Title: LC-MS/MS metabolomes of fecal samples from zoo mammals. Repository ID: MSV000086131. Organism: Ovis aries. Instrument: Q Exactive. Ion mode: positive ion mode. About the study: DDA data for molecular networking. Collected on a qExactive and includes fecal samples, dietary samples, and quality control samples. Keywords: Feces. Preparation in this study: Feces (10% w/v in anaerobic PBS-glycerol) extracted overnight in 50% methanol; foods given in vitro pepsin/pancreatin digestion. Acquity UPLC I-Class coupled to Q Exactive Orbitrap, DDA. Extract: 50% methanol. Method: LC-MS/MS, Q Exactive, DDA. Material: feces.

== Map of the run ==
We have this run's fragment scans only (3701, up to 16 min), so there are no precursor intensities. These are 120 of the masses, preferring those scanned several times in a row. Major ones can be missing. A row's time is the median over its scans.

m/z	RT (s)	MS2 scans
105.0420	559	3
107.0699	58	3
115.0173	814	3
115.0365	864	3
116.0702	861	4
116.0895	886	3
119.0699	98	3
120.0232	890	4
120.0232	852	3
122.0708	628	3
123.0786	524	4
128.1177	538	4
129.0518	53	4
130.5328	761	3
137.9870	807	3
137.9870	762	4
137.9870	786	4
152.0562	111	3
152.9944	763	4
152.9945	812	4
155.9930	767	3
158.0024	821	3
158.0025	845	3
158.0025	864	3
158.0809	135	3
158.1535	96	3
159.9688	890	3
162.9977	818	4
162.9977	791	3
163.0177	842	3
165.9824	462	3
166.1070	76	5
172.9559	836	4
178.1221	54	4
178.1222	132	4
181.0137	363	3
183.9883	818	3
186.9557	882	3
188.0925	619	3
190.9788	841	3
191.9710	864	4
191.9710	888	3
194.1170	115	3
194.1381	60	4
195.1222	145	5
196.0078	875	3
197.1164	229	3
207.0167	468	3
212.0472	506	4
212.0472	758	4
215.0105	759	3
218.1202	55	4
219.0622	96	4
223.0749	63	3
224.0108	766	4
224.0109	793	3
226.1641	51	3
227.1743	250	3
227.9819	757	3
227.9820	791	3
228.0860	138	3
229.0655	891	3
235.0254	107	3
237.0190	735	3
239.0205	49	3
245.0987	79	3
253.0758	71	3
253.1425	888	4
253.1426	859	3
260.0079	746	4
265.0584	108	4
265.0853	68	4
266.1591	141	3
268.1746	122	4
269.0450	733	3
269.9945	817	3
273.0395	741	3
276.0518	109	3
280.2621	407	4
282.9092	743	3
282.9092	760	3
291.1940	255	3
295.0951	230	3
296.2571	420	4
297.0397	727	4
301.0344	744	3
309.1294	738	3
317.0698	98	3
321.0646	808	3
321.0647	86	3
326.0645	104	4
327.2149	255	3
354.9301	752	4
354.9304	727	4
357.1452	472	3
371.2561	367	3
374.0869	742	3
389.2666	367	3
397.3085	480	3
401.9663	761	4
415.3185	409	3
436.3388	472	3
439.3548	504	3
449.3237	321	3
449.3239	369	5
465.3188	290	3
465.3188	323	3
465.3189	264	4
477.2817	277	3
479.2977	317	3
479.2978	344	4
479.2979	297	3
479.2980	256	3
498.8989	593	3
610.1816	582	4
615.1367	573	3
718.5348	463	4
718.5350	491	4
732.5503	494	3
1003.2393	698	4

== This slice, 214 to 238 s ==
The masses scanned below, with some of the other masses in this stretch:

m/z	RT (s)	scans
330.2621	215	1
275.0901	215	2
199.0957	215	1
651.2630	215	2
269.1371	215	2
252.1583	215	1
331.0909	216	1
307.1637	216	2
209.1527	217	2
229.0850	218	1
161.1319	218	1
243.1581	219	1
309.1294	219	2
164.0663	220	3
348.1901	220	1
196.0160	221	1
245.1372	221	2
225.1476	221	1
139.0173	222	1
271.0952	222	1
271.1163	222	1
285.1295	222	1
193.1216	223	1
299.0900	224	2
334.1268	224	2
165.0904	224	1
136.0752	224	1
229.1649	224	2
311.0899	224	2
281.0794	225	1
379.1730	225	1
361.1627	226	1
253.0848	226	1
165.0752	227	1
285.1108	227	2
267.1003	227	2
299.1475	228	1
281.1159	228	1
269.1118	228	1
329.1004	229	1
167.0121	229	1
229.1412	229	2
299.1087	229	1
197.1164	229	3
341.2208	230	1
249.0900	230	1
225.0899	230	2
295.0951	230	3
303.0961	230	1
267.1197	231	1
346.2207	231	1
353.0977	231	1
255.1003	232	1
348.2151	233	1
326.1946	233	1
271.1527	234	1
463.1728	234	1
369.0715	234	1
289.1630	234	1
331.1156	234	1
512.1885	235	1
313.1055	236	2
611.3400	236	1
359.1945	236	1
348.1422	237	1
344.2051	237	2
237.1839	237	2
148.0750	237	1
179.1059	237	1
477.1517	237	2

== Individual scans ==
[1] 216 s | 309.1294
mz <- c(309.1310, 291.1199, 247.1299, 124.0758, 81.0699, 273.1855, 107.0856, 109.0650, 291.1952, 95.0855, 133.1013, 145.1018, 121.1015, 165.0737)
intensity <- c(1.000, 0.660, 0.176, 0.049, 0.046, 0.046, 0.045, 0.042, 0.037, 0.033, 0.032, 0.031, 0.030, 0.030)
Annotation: Ion C14H22NaO6+, likely [M+Na]+ of C14H22O6; structure open.
Peak formulas, by exact mass:
- m/z 309.1310 C14H22NaO6+ (precursor)
- m/z 291.1199 C14H20NaO5+ (H2O lost)
- m/z 247.1299 C13H20NaO3+ (CH2O3 lost)
- m/z 145.1018 C11H13+
- m/z 133.1013 C10H13+
- m/z 121.1015 C9H13+
- m/z 109.0650 C7H9O+
- m/z 107.0856 C8H11+
- m/z 95.0855 C7H11+
- m/z 81.0699 C6H9+

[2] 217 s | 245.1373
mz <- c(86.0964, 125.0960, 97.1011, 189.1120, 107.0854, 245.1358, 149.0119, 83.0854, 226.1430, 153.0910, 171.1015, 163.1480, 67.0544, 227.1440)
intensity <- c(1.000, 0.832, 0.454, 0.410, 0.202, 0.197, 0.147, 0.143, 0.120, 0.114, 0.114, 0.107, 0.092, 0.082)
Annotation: Losses from the precursor: C6H10O5 to 83.0854. Low-mass fragments fit 171.1015 C9H15O3+, 153.0910 C9H13O2+, 125.0960 C8H13O+, 107.0854 C8H11+, 97.1011 C7H13+, 86.0964 C5H12N+, 83.0854 C6H11+, 67.0544 C5H7+.

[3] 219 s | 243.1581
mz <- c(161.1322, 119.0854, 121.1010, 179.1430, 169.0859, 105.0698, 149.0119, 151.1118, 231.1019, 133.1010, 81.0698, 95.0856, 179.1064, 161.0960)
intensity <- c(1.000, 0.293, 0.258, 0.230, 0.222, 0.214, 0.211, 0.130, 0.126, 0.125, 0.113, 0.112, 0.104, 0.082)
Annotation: Ion C13H23O4+, likely [M+H]+ of C13H22O4; structure open.
Peak formulas, by exact mass:
- m/z 179.1430 C12H19O+ (CH2O2 + H2O lost)
- m/z 179.1064 C11H15O2+
- m/z 169.0859 C9H13O3+ (C4H10O lost)
- m/z 161.1322 C12H17+
- m/z 161.0960 C11H13O+
- m/z 151.1118 C10H15O+ (C3H8O3 lost)
- m/z 133.1010 C10H13+
- m/z 121.1010 C9H13+
- m/z 119.0854 C9H11+
- m/z 105.0698 C8H9+
- m/z 95.0856 C7H11+
- m/z 81.0698 C6H9+

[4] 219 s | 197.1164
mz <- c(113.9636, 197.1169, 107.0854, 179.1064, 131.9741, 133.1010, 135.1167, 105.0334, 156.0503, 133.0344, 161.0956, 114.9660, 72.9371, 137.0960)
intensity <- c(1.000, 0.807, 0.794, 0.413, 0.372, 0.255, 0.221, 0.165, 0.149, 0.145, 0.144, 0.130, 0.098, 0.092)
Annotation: Ion formula C11H17O3+; adduct and structure open. Class: Benzofurans.
Peak formulas, by exact mass:
- m/z 197.1169 C11H17O3+ (precursor)
- m/z 179.1064 C11H15O2+ (H2O lost)
- m/z 161.0956 C11H13O+ (2 H2O lost)
- m/z 137.0960 C9H13O+ (C2H4O2 lost)
- m/z 135.1167 C10H15+ (CH2O3 lost)
- m/z 133.1010 C10H13+ (CH2O2 + H2O lost)
- m/z 107.0854 C8H11+ (C3H6O3 lost)
- m/z 105.0334 C7H5O+

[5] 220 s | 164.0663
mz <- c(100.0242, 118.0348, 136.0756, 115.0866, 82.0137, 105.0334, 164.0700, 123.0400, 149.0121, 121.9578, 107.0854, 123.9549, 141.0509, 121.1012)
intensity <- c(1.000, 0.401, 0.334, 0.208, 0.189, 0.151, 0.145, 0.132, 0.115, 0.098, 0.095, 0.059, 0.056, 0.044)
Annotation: No confident match or formula.

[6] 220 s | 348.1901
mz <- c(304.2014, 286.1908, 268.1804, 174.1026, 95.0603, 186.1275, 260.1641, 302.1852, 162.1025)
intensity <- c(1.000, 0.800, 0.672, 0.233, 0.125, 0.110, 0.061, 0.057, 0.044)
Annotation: Best formula C18H25N3O4 as [M+H]+; not identified further.
Peak formulas, by exact mass:
- m/z 304.2014 C17H26N3O2+ (CO2 lost)
- m/z 302.1852 C17H24N3O2+ (CH2O2 lost)
- m/z 286.1908 C17H24N3O+ (CH2O3 lost)
- m/z 268.1804 C17H22N3+ (CH4O4 lost)
- m/z 260.1641 C16H22NO2+ (C2H4N2O2 lost)
- m/z 186.1275 C13H16N+
- m/z 174.1026 C10H12N3+
- m/z 162.1025 C9H12N3+
- m/z 95.0603 C5H7N2+

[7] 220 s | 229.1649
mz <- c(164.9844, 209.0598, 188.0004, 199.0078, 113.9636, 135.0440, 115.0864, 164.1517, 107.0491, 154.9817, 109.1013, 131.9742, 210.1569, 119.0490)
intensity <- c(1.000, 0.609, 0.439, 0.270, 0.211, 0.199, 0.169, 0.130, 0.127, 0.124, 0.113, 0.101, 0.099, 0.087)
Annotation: Best ion formula, uncertain: C10H21N4O2+. The call may need more than this one scan. Much of the strong signal is not assigned to this ion.

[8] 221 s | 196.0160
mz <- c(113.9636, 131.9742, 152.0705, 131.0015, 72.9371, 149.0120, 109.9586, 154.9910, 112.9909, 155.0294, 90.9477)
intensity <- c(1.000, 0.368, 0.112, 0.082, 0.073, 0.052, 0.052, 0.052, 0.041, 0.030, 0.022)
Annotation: Reads as iron adduct ion (FeC6H10N3O+).

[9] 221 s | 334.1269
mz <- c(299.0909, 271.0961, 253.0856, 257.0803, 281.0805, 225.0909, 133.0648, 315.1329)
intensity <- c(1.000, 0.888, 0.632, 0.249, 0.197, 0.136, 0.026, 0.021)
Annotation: Ion formula C17H20NO6+; adduct and structure open.
Peak formulas, by exact mass:
- m/z 299.0909 C17H15O5+ (H2O + NH3 lost)
- m/z 281.0805 C17H13O4+ (2 H2O + NH3 lost)
- m/z 271.0961 C16H15O4+ (CH5NO2 lost)
- m/z 257.0803 C15H13O4+ (C2H7NO2 lost)
- m/z 253.0856 C16H13O3+
- m/z 225.0909 C15H13O2+

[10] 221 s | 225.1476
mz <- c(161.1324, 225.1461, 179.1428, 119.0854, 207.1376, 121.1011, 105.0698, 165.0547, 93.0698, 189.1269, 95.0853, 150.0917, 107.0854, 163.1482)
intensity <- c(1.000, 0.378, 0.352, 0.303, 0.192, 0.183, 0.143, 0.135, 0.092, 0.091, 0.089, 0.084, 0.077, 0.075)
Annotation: Elutes with scan 3, and together they fit one molecule, C13H22O4, as [M+H]+ there and [M+H-H2O]+ here. So this ion is probably C13H21O3+.
Peak formulas, by exact mass:
- m/z 225.1461 C13H21O3+ (precursor)
- m/z 207.1376 C13H19O2+ (H2O lost)
- m/z 189.1269 C13H17O+ (2 H2O lost)
- m/z 179.1428 C12H19O+ (CH2O2 lost)
- m/z 163.1482 C12H19+ (CH2O3 lost)
- m/z 161.1324 C12H17+ (CH2O2 + H2O lost)
- m/z 121.1011 C9H13+
- m/z 119.0854 C9H11+
- m/z 107.0854 C8H11+
- m/z 105.0698 C8H9+
- m/z 95.0853 C7H11+
- m/z 93.0698 C7H9+

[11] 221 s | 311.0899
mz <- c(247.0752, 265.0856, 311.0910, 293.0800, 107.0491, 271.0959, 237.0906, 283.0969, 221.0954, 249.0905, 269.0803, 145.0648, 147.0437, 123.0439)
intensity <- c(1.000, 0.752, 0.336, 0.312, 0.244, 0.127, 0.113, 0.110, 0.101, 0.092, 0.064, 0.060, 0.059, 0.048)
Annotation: Ion formula C18H15O5+; adduct and structure open.
Peak formulas, by exact mass:
- m/z 311.0910 C18H15O5+ (precursor)
- m/z 293.0800 C18H13O4+ (H2O lost)
- m/z 283.0969 C17H15O4+ (CO lost)
- m/z 269.0803 C16H13O4+ (C2H2O lost)
- m/z 265.0856 C17H13O3+ (CH2O2 lost)
- m/z 249.0905 C17H13O2+ (CH2O3 lost)
- m/z 247.0752 C17H11O2+ (CH2O2 + H2O lost)
- m/z 237.0906 C16H13O2+ (C2H2O3 lost)
- m/z 221.0954 C16H13O+ (C2H2O4 lost)
- m/z 147.0437 C9H7O2+
- m/z 145.0648 C10H9O+
- m/z 123.0439 C7H7O2+
- m/z 107.0491 C7H7O+

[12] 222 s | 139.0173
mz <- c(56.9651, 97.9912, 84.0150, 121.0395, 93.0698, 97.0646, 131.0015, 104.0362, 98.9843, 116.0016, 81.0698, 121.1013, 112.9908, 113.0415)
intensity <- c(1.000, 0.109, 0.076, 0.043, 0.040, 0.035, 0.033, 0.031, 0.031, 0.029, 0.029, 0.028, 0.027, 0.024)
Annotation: Reads as calcium adduct ion (CaC4H7N2O+).

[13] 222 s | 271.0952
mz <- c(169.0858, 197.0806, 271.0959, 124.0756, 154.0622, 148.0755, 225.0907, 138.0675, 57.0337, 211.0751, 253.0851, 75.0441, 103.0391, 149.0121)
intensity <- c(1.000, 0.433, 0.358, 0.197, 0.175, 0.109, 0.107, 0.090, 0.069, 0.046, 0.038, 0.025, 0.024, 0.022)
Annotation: Ion formula C16H15O4+; adduct and structure open.

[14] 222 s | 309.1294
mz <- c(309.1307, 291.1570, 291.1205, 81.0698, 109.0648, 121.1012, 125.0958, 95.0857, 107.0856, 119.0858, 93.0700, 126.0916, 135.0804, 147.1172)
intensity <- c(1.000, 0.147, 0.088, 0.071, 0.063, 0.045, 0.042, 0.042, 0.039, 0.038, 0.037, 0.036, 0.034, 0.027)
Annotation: Best ion formula, uncertain: C14H22NaO6+.
Peak formulas, by exact mass:
- m/z 309.1307 C14H22NaO6+ (precursor)
- m/z 291.1205 C14H20NaO5+ (H2O lost)
- m/z 147.1172 C11H15+
- m/z 135.0804 C9H11O+
- m/z 125.0958 C8H13O+
- m/z 121.1012 C9H13+
- m/z 119.0858 C9H11+
- m/z 109.0648 C7H9O+
- m/z 107.0856 C8H11+
- m/z 95.0857 C7H11+
- m/z 93.0700 C7H9+
- m/z 81.0698 C6H9+

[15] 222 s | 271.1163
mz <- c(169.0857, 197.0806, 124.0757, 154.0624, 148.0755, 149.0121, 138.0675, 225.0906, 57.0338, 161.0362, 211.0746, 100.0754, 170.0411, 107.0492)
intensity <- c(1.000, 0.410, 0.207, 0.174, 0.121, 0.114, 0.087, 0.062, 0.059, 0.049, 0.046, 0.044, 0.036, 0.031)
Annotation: Tentatively [2-(3,4,5-trimethoxyphenyl)-1,3-dioxolan-4-yl]methanol, COc1cc(C2OCC(CO)O2)cc(OC)c1OC (C13H18O6, [M+H]+).
Candidates for C13H18O6 [M+H]+, with the chance of each:
- [2-(3,4,5-trimethoxyphenyl)-1,3-dioxolan-4-yl]methanol, COc1cc(C2OCC(CO)O2)cc(OC)c1OC (0.53)
- something else (0.47)
Peak formulas, by exact mass:
- m/z 197.0806 C10H13O4+ (C3H6O2 lost)
- m/z 169.0857 C9H13O3+
- m/z 154.0624 C8H10O3+•
- m/z 57.0338 C3H5O+

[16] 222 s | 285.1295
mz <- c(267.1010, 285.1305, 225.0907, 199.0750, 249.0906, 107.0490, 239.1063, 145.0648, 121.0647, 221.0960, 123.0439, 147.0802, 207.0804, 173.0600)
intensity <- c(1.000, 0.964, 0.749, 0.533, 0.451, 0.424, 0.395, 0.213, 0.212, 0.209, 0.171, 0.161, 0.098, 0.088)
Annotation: Reads as calcium adduct ion (CaC12H25N2OS+).

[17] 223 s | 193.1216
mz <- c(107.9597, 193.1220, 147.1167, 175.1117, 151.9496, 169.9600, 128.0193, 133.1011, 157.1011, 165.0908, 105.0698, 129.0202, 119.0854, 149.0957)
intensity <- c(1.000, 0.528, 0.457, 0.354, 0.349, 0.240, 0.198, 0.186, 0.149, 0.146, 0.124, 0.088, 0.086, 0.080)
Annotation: Ion formula C12H17O2+; adduct and structure open.

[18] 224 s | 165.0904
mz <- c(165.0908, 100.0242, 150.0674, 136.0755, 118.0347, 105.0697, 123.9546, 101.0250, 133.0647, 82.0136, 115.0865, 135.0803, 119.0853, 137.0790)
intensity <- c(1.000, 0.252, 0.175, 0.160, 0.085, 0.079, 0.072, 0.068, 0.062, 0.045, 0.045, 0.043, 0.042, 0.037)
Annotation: Ion formula C10H13O2+; adduct and structure open. This scan alone may not settle the call.

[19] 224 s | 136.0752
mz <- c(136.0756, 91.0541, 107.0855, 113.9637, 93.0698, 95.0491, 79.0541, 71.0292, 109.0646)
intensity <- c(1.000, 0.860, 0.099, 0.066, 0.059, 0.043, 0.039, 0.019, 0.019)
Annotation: Ion formula C8H10NO+; adduct and structure open.
Peak formulas, by exact mass:
- m/z 136.0756 C8H10NO+ (precursor)
- m/z 95.0491 C6H7O+ (C2H3N lost)
- m/z 93.0698 C7H9+ (HNCO lost)
- m/z 91.0541 C7H7+ (CH3NO lost)
- m/z 79.0541 C6H7+ (C2H3NO lost)

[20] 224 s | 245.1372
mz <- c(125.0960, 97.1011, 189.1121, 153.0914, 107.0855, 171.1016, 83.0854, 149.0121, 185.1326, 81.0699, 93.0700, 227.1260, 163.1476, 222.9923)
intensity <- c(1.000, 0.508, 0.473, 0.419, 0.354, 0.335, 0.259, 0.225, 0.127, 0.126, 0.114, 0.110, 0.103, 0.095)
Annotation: Ion formula C12H21O5+; adduct and structure open.
Peak formulas, by exact mass:
- m/z 189.1121 C9H17O4+ (C3H4O lost)
- m/z 171.1016 C9H15O3+ (C3H6O2 lost)
- m/z 153.0914 C9H13O2+ (C3H8O3 lost)
- m/z 125.0960 C8H13O+
- m/z 107.0855 C8H11+
- m/z 97.1011 C7H13+
- m/z 93.0700 C7H9+
- m/z 83.0854 C6H11+
- m/z 81.0699 C6H9+

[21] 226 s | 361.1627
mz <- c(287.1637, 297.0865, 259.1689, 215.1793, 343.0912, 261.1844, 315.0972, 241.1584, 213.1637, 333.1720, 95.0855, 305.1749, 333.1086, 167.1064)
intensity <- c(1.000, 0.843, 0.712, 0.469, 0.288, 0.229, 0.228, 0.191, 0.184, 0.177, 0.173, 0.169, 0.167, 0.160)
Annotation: Ion formula C20H25O6+; adduct and structure open.
Peak formulas, by exact mass:
- m/z 305.1749 C18H25O4+ (C2O2 lost)
- m/z 287.1637 C18H23O3+ (C2H2O3 lost)
- m/z 261.1844 C17H25O2+ (C3O4 lost)
- m/z 259.1689 C17H23O2+
- m/z 241.1584 C17H21O+
- m/z 215.1793 C16H23+
- m/z 213.1637 C16H21+
- m/z 167.1064 C10H15O2+
- m/z 95.0855 C7H11+

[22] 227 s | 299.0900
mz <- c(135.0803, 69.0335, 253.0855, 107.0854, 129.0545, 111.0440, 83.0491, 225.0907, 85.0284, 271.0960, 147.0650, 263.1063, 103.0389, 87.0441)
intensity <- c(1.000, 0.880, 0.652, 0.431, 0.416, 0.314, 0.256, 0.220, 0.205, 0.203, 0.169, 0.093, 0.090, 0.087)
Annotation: Ion formula C17H15O5+; adduct and structure open.
Peak formulas, by exact mass:
- m/z 271.0960 C16H15O4+ (CO lost)
- m/z 253.0855 C16H13O3+ (CH2O2 lost)
- m/z 225.0907 C15H13O2+ (C2H2O3 lost)
- m/z 135.0803 C9H11O+
- m/z 129.0545 C6H9O3+
- m/z 111.0440 C6H7O2+
- m/z 103.0389 C4H7O3+
- m/z 87.0441 C4H7O2+
- m/z 85.0284 C4H5O2+
- m/z 83.0491 C5H7O+
- m/z 69.0335 C4H5O+

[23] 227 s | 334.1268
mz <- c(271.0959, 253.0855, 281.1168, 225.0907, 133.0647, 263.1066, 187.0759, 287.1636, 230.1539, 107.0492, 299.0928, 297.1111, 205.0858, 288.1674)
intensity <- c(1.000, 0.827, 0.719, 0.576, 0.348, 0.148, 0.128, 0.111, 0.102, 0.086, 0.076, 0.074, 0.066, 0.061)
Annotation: Best ion formula, uncertain: C17H20NO6+.
Peak formulas, by exact mass:
- m/z 271.0959 C16H15O4+ (CH5NO2 lost)
- m/z 253.0855 C16H13O3+
- m/z 225.0907 C15H13O2+
- m/z 205.0858 C12H13O3+
- m/z 187.0759 C12H11O2+
- m/z 133.0647 C9H9O+
- m/z 107.0492 C7H7O+

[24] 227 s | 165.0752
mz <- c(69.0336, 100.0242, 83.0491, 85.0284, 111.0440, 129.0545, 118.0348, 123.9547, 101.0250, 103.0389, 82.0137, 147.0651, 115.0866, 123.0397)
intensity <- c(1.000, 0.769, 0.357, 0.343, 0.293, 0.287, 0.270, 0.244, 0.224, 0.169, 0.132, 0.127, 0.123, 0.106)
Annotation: Ion C6H13O5+, likely [M+H]+ of C6H12O5; structure open.
Candidates for C6H12O5 [M+H]+, with the chance of each:
- 2-deoxyglucose, O=CCC(O)C(O)C(O)CO (0.18)
- 2-[(1R)-1,2-dihydroxyethyl]oxolane-3,4-diol, OCC(O)C1OCC(O)C1O (0.10)
- Arabino-2-deoxyhexose, OCC1OC(O)CC(O)C1O (0.05)
- something else (0.67)
Peak formulas, by exact mass:
- m/z 147.0651 C6H11O4+ (H2O lost)
- m/z 129.0545 C6H9O3+ (2 H2O lost)
- m/z 111.0440 C6H7O2+ (3 H2O lost)
- m/z 103.0389 C4H7O3+ (C2H6O2 lost)
- m/z 85.0284 C4H5O2+
- m/z 83.0491 C5H7O+
- m/z 69.0336 C4H5O+

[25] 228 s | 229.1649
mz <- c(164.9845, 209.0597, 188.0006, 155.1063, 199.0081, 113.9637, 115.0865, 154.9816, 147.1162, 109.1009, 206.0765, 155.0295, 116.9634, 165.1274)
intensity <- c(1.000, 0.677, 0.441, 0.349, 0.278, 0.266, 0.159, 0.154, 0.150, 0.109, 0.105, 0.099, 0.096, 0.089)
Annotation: Ion formula C10H21N4O2+; adduct and structure open. This scan alone may not settle the call.

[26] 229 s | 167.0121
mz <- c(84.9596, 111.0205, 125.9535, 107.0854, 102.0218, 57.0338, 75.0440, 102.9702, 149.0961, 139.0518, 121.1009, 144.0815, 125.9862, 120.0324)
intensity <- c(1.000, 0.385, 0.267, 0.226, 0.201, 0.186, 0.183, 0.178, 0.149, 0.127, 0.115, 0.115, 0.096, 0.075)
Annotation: Likely inorganic or metal-containing ion. This scan alone may not settle the call.

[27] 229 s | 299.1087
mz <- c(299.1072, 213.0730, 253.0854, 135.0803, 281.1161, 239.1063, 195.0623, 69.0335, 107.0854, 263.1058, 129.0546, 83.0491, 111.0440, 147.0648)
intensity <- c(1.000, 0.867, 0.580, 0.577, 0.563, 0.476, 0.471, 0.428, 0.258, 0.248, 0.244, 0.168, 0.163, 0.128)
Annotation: Low-mass fragments fit 135.0803 C9H11O+, 129.0546 C6H9O3+, 111.0440 C6H7O2+, 107.0854 C8H11+, 83.0491 C5H7O+, 69.0335 C4H5O+.

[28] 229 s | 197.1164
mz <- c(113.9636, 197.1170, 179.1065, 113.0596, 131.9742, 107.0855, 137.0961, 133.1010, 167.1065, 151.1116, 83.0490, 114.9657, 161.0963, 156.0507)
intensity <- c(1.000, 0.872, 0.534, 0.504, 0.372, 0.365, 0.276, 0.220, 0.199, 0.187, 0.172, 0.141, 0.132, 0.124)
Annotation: Ion formula C11H17O3+; adduct and structure open.
Peak formulas, by exact mass:
- m/z 197.1170 C11H17O3+ (precursor)
- m/z 179.1065 C11H15O2+ (H2O lost)
- m/z 167.1065 C10H15O2+ (CH2O lost)
- m/z 161.0963 C11H13O+ (2 H2O lost)
- m/z 151.1116 C10H15O+ (CH2O2 lost)
- m/z 137.0961 C9H13O+ (C2H4O2 lost)
- m/z 133.1010 C10H13+ (CH2O2 + H2O lost)
- m/z 113.0596 C6H9O2+ (C5H8O lost)
- m/z 107.0855 C8H11+ (C3H6O3 lost)
- m/z 83.0490 C5H7O+

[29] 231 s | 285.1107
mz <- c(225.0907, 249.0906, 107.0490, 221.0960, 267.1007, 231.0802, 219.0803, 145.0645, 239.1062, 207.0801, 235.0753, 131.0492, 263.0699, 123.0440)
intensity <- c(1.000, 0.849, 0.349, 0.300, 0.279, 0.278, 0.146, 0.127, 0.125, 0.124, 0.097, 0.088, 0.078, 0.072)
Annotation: Ion formula C17H17O4+; adduct and structure open.
Peak formulas, by exact mass:
- m/z 267.1007 C17H15O3+ (H2O lost)
- m/z 249.0906 C17H13O2+ (2 H2O lost)
- m/z 239.1062 C16H15O2+ (CH2O2 lost)
- m/z 235.0753 C16H11O2+
- m/z 231.0802 C17H11O+ (3 H2O lost)
- m/z 225.0907 C15H13O2+ (C2H4O2 lost)
- m/z 221.0960 C16H13O+ (CH2O2 + H2O lost)
- m/z 219.0803 C16H11O+
- m/z 207.0801 C15H11O+ (C2H6O3 lost)
- m/z 145.0645 C10H9O+
- m/z 131.0492 C9H7O+
- m/z 123.0440 C7H7O2+
- m/z 107.0490 C7H7O+

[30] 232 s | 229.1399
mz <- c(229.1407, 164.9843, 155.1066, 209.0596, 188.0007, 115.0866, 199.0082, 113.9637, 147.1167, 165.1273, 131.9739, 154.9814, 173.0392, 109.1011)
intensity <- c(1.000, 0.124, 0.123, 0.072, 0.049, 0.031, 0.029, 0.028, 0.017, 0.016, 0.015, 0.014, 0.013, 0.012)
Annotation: Best ion formula, uncertain: C10H22NaO4+. Another ion of the same compound would help confirm this.

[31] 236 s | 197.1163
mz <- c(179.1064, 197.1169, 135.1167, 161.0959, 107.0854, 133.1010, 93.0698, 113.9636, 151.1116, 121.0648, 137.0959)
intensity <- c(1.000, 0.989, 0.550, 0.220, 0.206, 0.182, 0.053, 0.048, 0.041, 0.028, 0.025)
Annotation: C11H16O3, seen as [M+H]+. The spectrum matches Loliolide, CC1(C)CC(O)CC2(C)OC(=O)C=C12 (MSI level 2). Belongs to Organoheterocyclic compounds / Benzofurans.
Peak formulas, by exact mass:
- m/z 197.1169 C11H17O3+ (precursor)
- m/z 179.1064 C11H15O2+ (H2O lost)
- m/z 161.0959 C11H13O+ (2 H2O lost)
- m/z 151.1116 C10H15O+ (CH2O2 lost)
- m/z 137.0959 C9H13O+ (C2H4O2 lost)
- m/z 135.1167 C10H15+ (CH2O3 lost)
- m/z 133.1010 C10H13+ (CH2O2 + H2O lost)
- m/z 121.0648 C8H9O+ (C3H8O2 lost)
- m/z 107.0854 C8H11+ (C3H6O3 lost)
- m/z 93.0698 C7H9+

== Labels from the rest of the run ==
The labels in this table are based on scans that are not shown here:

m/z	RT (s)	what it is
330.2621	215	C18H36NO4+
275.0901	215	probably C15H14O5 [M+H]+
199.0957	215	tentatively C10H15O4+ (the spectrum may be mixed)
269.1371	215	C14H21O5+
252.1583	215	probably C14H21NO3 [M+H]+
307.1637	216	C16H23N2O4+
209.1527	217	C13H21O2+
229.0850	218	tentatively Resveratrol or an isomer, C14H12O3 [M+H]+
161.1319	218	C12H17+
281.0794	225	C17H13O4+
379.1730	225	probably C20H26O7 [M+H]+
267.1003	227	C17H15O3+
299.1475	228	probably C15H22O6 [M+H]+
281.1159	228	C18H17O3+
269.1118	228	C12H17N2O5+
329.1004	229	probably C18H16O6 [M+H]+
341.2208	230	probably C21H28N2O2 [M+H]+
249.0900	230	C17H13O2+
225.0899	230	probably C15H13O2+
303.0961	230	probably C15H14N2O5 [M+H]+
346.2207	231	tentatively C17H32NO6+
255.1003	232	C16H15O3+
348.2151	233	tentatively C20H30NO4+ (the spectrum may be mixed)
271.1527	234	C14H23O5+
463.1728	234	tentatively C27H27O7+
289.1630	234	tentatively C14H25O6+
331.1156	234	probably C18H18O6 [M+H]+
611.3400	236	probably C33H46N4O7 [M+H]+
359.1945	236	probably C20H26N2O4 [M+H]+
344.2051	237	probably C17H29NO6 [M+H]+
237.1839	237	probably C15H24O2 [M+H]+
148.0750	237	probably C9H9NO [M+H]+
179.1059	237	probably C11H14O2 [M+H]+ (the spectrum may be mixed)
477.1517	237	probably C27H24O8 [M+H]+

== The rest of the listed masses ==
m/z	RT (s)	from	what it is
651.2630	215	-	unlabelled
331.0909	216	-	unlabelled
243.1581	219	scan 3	probably C13H22O4 [M+H]+
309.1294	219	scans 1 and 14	probably C14H22O6 [M+Na]+
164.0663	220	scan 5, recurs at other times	unlabelled (perhaps background, or a peak's tail)
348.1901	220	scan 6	probably C18H25N3O4 [M+H]+
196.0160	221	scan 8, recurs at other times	probably an iron adduct ion (perhaps background, or a peak's tail)
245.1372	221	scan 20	C12H21O5+
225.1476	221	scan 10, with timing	probably [M+H-H2O]+ of the molecule that gives 243.1581 (C13H22O4)
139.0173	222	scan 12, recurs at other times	probably a calcium adduct ion (perhaps background, or a peak's tail)
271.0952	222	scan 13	probably C16H15O4+
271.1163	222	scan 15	tentatively [2-(3,4,5-trimethoxyphenyl)-1,3-dioxolan-4-yl]methanol, C13H18O6 [M+H]+
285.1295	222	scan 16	probably a calcium adduct ion
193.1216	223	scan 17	probably C12H17O2+
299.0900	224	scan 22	C17H15O5+
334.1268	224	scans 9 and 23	C17H20NO6+
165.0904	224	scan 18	probably C10H13O2+
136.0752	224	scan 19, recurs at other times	C8H10NO+ (perhaps background, or a peak's tail)
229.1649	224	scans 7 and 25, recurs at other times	tentatively C10H21N4O2+ (the spectrum may be mixed) (perhaps background, or a peak's tail)
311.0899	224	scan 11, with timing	probably [M+H-H2O]+ of the molecule that gives 329.1004 (C18H16O6)
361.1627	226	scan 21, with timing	probably [M+H-H2O]+ of the molecule that gives 379.1730 (C20H26O7)
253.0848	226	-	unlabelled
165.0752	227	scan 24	probably C6H12O5 [M+H]+
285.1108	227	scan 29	C17H17O4+
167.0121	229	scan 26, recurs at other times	probably an inorganic or metal-containing ion (perhaps background, or a peak's tail)
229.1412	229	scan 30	tentatively C10H22NaO4+
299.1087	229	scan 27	unlabelled
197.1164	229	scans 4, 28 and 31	putatively Loliolide, C11H16O3 [M+H]+
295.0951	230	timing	probably [M+H-2H2O]+ of the molecule that gives 331.1156 (C18H18O6)
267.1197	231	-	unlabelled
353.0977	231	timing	probably [M+Na]+ of the molecule that gives 331.1156 (C18H18O6)
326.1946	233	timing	probably [M+H-H2O]+ of the molecule that gives 344.2051 (C17H29NO6)
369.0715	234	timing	probably [M+K]+ of the molecule that gives 331.1156 (C18H18O6)
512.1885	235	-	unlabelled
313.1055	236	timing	probably [M+H-H2O]+ of the molecule that gives 331.1156 (C18H18O6)
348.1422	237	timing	probably [M+NH4]+ of the molecule that gives 331.1156 (C18H18O6)

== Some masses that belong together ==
- At 219 s, 2 masses probably come from one molecule, C13H22O4: 243.1581 [M+H]+ and 225.1476 [M+H-H2O]+.
- At 225 s, 2 masses probably come from one molecule, C20H26O7: 379.1730 [M+H]+ and 361.1627 [M+H-H2O]+.
- At 229 s, 2 masses probably come from one molecule, C18H16O6: 329.1004 [M+H]+ and 311.0899 [M+H-H2O]+.
- At 234 s, 6 masses probably come from one molecule, C18H18O6: 331.1156 [M+H]+, 353.0977 [M+Na]+, 348.1422 [M+NH4]+, 369.0715 [M+K]+, 313.1055 [M+H-H2O]+ and 295.0951 [M+H-2H2O]+.
- At 237 s, 2 masses probably come from one molecule, C17H29NO6: 344.2051 [M+H]+ and 326.1946 [M+H-H2O]+.